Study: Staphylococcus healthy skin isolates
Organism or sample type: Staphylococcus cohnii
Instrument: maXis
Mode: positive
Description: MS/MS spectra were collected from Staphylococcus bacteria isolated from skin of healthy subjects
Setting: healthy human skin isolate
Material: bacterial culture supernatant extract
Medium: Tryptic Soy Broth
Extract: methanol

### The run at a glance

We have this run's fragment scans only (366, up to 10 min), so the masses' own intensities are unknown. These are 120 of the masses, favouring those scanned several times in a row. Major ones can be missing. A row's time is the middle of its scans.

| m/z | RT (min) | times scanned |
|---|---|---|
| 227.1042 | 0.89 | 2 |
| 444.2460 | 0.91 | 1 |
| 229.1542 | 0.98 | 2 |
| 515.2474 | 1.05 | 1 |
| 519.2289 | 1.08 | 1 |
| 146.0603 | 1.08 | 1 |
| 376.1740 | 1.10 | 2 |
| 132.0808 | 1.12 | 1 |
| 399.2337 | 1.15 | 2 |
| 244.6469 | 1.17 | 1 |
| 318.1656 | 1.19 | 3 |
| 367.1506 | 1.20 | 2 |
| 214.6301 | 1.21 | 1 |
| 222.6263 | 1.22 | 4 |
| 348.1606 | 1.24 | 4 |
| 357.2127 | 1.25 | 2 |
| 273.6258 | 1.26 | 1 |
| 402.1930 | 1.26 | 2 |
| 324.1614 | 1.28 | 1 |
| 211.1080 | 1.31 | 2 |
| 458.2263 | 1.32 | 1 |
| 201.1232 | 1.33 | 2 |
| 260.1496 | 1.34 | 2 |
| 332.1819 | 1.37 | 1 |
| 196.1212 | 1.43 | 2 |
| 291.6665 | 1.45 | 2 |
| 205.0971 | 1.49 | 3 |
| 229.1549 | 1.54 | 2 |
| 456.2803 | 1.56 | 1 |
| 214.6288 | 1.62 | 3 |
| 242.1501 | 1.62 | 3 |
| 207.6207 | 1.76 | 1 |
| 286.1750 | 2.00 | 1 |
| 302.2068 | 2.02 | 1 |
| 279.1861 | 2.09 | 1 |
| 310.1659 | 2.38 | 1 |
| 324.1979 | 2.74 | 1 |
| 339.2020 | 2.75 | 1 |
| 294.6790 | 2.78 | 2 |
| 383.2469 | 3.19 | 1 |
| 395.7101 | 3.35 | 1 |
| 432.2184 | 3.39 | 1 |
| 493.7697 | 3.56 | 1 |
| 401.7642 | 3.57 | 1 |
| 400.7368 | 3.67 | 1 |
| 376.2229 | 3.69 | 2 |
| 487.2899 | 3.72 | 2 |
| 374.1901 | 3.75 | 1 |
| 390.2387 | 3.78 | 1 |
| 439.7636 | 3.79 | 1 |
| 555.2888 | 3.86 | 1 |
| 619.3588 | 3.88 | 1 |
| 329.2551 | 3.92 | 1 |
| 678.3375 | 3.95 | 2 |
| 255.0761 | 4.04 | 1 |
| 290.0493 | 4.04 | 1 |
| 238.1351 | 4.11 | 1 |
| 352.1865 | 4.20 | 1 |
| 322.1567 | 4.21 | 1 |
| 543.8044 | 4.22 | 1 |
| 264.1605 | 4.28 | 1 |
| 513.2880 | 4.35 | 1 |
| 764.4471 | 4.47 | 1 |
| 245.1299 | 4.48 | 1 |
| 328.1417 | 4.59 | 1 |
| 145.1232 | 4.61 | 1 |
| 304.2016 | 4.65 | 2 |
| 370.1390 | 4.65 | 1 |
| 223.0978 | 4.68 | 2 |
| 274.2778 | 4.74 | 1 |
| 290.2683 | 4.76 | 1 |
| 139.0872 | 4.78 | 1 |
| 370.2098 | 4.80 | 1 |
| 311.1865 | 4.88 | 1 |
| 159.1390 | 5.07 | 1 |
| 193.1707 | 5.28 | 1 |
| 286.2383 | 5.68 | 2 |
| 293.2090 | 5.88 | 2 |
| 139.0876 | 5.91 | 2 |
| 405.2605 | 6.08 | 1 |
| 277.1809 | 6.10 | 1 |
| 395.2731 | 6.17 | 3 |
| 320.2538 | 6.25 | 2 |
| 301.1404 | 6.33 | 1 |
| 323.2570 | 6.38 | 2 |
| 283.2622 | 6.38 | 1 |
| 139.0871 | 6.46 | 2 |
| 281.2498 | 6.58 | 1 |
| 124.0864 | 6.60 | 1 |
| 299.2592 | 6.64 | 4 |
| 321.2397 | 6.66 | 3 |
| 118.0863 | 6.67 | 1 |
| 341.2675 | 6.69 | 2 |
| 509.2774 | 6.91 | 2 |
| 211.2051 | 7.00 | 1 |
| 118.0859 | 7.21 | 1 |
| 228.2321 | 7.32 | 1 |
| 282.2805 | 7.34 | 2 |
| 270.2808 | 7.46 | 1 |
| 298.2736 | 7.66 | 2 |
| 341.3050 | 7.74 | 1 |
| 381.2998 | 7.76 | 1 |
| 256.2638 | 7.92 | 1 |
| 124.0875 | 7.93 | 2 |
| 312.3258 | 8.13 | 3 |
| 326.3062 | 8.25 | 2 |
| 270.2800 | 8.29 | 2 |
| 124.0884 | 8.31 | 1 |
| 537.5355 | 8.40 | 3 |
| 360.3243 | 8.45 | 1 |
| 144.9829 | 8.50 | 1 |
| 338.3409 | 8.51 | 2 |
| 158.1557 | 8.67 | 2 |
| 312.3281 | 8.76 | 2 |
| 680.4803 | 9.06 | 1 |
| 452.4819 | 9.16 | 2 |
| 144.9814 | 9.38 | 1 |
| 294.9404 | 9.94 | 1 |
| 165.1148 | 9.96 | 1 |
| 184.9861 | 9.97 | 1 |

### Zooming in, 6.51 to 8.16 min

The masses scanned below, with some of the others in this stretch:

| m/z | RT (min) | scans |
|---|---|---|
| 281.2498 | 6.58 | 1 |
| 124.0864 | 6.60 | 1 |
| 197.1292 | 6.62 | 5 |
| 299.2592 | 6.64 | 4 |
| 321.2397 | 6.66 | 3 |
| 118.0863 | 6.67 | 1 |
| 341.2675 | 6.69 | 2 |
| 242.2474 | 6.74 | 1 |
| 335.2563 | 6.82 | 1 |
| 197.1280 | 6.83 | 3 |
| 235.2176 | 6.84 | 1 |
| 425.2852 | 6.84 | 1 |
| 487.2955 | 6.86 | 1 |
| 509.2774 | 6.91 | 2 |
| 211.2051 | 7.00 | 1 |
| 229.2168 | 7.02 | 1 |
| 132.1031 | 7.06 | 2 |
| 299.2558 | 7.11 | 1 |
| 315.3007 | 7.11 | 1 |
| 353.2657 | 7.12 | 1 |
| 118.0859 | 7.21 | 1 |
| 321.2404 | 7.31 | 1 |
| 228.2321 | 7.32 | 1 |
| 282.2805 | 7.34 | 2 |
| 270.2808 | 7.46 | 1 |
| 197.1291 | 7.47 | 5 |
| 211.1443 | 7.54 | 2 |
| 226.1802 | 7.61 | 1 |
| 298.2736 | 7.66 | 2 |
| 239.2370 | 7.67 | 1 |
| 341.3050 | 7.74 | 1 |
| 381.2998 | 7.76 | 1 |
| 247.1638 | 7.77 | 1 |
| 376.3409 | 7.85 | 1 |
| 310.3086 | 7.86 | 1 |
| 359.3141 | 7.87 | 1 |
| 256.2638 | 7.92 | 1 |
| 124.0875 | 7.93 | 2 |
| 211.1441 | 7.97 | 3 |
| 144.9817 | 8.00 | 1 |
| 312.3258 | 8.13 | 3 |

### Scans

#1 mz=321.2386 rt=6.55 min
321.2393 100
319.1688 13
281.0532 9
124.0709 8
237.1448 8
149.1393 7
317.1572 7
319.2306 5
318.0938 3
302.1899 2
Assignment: Tentative composition C18H34NaO3+. This ion alone may not settle the call.

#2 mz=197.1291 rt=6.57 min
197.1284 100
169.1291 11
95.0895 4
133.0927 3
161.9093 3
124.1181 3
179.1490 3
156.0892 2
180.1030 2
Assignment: Neutral losses: NH3 to 180.1030. Tentative composition C10H17N2O2+. This scan alone may not settle the call.

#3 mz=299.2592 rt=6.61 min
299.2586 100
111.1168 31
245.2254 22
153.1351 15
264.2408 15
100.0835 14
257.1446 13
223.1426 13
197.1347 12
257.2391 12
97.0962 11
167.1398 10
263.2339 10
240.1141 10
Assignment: Tentative composition C18H35O3+.

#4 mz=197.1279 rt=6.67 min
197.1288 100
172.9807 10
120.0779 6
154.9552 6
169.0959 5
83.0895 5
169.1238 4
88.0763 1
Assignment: Neutral losses: C2H4 to 169.0959. Tentative composition C10H17N2O2+. This scan alone may not settle the call.

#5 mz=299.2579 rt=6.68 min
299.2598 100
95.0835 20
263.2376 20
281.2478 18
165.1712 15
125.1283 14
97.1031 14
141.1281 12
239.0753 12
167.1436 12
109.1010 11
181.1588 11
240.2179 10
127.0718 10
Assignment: Neutral losses: H2O to 281.2478, 2 H2O to 263.2376. Tentative composition C18H35O3+.

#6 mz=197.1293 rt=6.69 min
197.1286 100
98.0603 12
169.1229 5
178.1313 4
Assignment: Tentative composition C10H17N2O2+. This scan alone may not settle the call.

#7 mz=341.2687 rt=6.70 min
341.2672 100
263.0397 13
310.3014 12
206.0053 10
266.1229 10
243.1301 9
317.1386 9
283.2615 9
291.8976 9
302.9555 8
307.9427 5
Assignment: Tentative composition C20H37O4+. This ion alone may not settle the call.

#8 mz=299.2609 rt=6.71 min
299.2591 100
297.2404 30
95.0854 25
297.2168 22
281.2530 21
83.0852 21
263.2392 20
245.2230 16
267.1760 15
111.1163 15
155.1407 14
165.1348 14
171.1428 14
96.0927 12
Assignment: Neutral losses: H2O to 281.2530, 2 H2O to 263.2392. Tentative composition C18H35O3+. This scan alone may not settle the call.

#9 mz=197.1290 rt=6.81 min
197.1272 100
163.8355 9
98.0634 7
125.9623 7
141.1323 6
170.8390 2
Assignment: Tentative composition C10H17N2O2+. This scan alone may not settle the call.

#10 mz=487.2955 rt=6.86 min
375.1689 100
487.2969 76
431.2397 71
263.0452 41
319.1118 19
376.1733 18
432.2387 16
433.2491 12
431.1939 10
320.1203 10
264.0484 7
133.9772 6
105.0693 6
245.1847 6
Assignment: Peaks explained: 375.1689 C21H28O4P+, 263.0452 C13H12O4P+. Tentatively CC(C)(C)c1cc2c(c(C(C)(C)C)c1)OP(=O)(O)Oc1c(cc(C(C)(C)C)cc1C(C)(C)C)C2 (C29H43O4P, [M+H]+). Likely class: Organic phosphoric acids and derivatives.
Possible structures for C29H43O4P [M+H]+ (probability): CC(C)(C)c1cc2c(c(C(C)(C)C)c1)OP(=O)(O)Oc1c(cc(C(C)(C)C)cc1C(C)(C)C)C2: 0.54; COP1(=O)Oc2c(cc(C(C)(C)C)cc2C(C)(C)C)-c2cc(C(C)(C)C)cc(C(C)(C)C)c2O1: 0.03; CC(C)(C)c1cc(C(C)(C)C)c2cc1Cc1cc(c(C(C)(C)C)cc1C(C)(C)C)OP(=O)(O)O2: 0.03; none of these: 0.40

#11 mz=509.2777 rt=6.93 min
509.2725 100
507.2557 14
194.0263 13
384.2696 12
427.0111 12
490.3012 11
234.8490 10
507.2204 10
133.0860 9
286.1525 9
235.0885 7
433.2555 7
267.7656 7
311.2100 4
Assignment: Elutes with scan 10, and together they fit one molecule, C29H43O4P, as [M+H]+ there and [M+Na]+ here. From this scan alone: Tentative composition C31H38N2NaO3+. This ion alone may not settle the call.

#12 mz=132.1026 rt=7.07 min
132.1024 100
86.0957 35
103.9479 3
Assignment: Tentatively Leucine, CC(C)CC(N)C(=O)O or a related isomer (C6H13NO2, [M+H]+). This scan alone may not settle the call.

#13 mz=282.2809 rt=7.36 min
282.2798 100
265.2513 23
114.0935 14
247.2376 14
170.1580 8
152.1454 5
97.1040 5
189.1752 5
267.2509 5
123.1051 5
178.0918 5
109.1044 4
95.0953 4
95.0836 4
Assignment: Tentatively the lipid FA 18:1 amide (C18H35NO, [M+H]+).

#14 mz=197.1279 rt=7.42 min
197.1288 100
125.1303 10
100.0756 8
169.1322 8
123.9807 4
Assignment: Neutral losses: CO to 169.1322. Tentative composition C10H17N2O2+.

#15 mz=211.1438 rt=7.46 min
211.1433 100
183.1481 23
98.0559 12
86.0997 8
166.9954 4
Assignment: Neutral losses: CO to 183.1481. Ion C11H19N2O2+, likely [M+H]+ of C11H18N2O2; structure open.

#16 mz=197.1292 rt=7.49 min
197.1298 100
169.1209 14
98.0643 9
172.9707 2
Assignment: Tentative composition C10H17N2O2+. This scan alone may not settle the call.

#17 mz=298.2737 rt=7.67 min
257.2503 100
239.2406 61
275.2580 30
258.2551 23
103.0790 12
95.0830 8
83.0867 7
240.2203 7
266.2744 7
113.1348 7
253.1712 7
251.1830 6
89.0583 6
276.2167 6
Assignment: Tentative composition C18H36NO2+. This scan alone may not settle the call. Some main peaks are unassigned, so the spectrum may be mixed.

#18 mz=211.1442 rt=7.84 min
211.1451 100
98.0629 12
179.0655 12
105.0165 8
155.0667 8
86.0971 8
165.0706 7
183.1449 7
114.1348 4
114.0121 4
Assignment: The ion is C11H19N2O2+. This scan alone may not settle the call.

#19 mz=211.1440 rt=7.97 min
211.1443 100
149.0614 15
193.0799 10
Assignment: The ion is C11H19N2O2+. This scan alone may not settle the call.

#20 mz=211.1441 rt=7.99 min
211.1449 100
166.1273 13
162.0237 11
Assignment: Tentative composition C11H19N2O2+. This scan alone may not settle the call.

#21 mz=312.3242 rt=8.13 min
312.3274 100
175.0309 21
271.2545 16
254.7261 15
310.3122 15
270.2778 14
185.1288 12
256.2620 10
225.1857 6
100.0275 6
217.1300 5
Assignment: Neutral losses: C3H6 to 270.2778, C4H8 to 256.2620. Tentative composition C20H42NO+. This scan alone may not settle the call.

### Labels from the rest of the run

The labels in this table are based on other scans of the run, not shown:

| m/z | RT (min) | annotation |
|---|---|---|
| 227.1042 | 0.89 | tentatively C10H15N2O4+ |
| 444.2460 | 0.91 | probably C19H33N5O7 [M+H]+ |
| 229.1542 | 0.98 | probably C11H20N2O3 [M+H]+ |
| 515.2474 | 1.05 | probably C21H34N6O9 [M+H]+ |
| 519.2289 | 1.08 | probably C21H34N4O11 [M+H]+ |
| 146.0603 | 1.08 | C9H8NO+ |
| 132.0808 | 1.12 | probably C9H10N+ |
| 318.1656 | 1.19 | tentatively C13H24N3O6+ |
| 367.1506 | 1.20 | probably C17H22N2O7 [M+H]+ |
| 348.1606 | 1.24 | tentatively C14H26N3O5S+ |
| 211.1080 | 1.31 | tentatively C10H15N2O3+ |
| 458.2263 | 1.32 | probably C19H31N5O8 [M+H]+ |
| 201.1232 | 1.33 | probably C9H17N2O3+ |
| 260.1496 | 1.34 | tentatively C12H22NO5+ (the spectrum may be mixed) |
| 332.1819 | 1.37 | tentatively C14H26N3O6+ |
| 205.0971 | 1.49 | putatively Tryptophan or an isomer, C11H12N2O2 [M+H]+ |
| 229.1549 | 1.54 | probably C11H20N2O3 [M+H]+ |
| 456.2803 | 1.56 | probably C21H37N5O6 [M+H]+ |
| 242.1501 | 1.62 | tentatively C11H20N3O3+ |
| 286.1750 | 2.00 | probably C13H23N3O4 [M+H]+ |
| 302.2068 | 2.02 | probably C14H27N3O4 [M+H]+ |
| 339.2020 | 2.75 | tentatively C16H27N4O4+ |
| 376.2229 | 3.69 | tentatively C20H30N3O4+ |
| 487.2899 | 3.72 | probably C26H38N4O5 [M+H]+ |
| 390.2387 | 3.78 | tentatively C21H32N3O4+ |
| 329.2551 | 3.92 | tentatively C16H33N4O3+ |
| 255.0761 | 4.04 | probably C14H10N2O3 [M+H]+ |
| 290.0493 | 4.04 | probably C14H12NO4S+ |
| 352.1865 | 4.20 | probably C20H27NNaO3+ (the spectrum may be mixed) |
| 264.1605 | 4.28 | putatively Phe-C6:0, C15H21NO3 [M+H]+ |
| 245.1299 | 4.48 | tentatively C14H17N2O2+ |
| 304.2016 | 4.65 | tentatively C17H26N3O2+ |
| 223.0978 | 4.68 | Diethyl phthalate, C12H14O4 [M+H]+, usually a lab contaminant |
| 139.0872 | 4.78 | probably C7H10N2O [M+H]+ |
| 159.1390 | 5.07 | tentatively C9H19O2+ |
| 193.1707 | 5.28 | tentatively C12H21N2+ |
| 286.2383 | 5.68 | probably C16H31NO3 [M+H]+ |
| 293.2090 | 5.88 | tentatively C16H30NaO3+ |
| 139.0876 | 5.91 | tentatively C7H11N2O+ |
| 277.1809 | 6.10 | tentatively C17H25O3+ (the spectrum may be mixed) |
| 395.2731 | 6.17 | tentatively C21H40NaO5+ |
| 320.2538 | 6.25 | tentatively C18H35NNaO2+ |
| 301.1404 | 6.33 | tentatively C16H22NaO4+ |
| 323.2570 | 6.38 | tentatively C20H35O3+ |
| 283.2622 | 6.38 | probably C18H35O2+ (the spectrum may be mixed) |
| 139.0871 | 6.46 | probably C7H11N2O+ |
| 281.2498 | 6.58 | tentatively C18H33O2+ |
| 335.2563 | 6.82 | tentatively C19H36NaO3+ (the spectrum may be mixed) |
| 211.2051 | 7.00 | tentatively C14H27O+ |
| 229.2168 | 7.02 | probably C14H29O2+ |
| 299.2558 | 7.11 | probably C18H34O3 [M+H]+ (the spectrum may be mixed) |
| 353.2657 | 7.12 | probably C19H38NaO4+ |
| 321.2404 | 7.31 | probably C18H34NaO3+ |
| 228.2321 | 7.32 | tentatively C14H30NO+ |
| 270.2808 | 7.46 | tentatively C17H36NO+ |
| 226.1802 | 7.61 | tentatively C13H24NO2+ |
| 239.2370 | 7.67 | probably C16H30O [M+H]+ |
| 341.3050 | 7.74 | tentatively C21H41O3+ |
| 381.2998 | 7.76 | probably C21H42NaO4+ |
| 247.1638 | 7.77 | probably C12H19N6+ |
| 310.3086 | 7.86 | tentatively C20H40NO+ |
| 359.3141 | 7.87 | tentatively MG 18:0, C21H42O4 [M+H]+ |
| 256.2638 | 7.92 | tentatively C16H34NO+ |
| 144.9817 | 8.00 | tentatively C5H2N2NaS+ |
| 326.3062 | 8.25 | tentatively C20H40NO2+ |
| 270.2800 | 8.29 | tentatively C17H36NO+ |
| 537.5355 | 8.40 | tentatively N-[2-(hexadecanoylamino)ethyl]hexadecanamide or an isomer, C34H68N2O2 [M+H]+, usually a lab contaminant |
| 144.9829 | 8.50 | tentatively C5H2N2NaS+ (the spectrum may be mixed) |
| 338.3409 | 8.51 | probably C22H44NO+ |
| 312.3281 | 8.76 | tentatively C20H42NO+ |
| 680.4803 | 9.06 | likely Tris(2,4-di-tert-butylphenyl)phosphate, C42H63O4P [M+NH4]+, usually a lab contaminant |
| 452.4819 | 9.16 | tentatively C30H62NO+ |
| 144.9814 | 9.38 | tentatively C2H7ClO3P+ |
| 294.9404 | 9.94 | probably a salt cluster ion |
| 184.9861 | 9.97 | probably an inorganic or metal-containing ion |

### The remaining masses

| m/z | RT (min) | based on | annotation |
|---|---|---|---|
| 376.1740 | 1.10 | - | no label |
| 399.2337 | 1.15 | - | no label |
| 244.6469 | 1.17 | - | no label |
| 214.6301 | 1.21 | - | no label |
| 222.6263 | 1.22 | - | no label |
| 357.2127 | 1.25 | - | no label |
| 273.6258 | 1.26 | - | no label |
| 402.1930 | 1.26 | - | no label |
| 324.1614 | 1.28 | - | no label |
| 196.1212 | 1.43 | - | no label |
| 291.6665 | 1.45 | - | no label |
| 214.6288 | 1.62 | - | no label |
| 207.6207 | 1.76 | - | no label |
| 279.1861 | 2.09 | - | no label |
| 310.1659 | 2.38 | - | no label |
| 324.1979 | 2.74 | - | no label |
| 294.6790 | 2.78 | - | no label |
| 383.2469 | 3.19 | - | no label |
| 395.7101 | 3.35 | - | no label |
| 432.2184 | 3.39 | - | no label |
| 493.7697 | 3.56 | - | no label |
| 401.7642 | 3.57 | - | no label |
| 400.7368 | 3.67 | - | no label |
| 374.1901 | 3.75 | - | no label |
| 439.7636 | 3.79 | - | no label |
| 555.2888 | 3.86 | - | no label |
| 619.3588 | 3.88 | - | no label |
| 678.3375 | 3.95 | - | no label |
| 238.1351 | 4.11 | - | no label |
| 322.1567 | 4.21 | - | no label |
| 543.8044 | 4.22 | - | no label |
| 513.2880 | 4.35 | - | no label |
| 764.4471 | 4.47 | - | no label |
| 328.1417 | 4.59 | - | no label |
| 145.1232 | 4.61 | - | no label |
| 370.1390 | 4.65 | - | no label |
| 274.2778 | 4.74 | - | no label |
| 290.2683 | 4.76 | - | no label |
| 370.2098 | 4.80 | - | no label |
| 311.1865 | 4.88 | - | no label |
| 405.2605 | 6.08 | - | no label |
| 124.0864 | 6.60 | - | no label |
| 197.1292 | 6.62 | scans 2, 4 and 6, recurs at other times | tentatively C10H17N2O2+ (perhaps background, or a peak's tail) |
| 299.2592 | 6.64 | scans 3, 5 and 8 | tentatively C18H35O3+ |
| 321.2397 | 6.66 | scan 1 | tentatively C18H34NaO3+ |
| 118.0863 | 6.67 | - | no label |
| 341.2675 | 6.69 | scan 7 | tentatively C20H37O4+ |
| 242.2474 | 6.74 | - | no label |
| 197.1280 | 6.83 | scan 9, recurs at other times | tentatively C10H17N2O2+ (perhaps background, or a peak's tail) |
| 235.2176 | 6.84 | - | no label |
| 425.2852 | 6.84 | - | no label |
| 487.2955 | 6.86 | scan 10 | tentatively CC(C)(C)c1cc2c(c(C(C)(C)C)c1)OP(=O)(O)Oc1c(cc(C(C)(C)C)cc1C(C)(C)C)C2, C29H43O4P [M+H]+, usually a lab contaminant |
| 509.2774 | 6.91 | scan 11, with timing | tentatively C31H38N2NaO3+, though it may just be [M+Na]+ of the molecule that gives 487.2955 (C29H43O4P), usually a lab contaminant |
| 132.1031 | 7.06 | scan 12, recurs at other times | tentatively Leucine or an isomer, C6H13NO2 [M+H]+ (perhaps background, or a peak's tail) |
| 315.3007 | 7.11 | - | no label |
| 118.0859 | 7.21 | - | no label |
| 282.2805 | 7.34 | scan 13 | tentatively FA 18:1 amide, C18H35NO [M+H]+, usually a lab contaminant |
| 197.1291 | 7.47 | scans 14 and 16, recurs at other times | tentatively C10H17N2O2+ (perhaps background, or a peak's tail) |
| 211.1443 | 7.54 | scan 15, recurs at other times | probably C11H18N2O2 [M+H]+ (perhaps background, or a peak's tail) |
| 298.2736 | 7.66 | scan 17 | tentatively C18H36NO2+ (the spectrum may be mixed) |
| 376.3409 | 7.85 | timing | probably [M+NH4]+ of the molecule that gives 359.3141 (tentatively MG 18:0) |
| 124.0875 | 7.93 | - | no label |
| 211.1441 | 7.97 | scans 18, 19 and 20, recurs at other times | probably C11H19N2O2+ (perhaps background, or a peak's tail) |
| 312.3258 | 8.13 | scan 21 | tentatively C20H42NO+ |
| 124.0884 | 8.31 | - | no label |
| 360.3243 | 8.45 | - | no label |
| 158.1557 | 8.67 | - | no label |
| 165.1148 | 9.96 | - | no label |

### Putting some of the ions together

- At 7.87 min, 2 masses probably come from one molecule, tentatively MG 18:0 (C21H42O4): 359.3141 [M+H]+ and 376.3409 [M+NH4]+.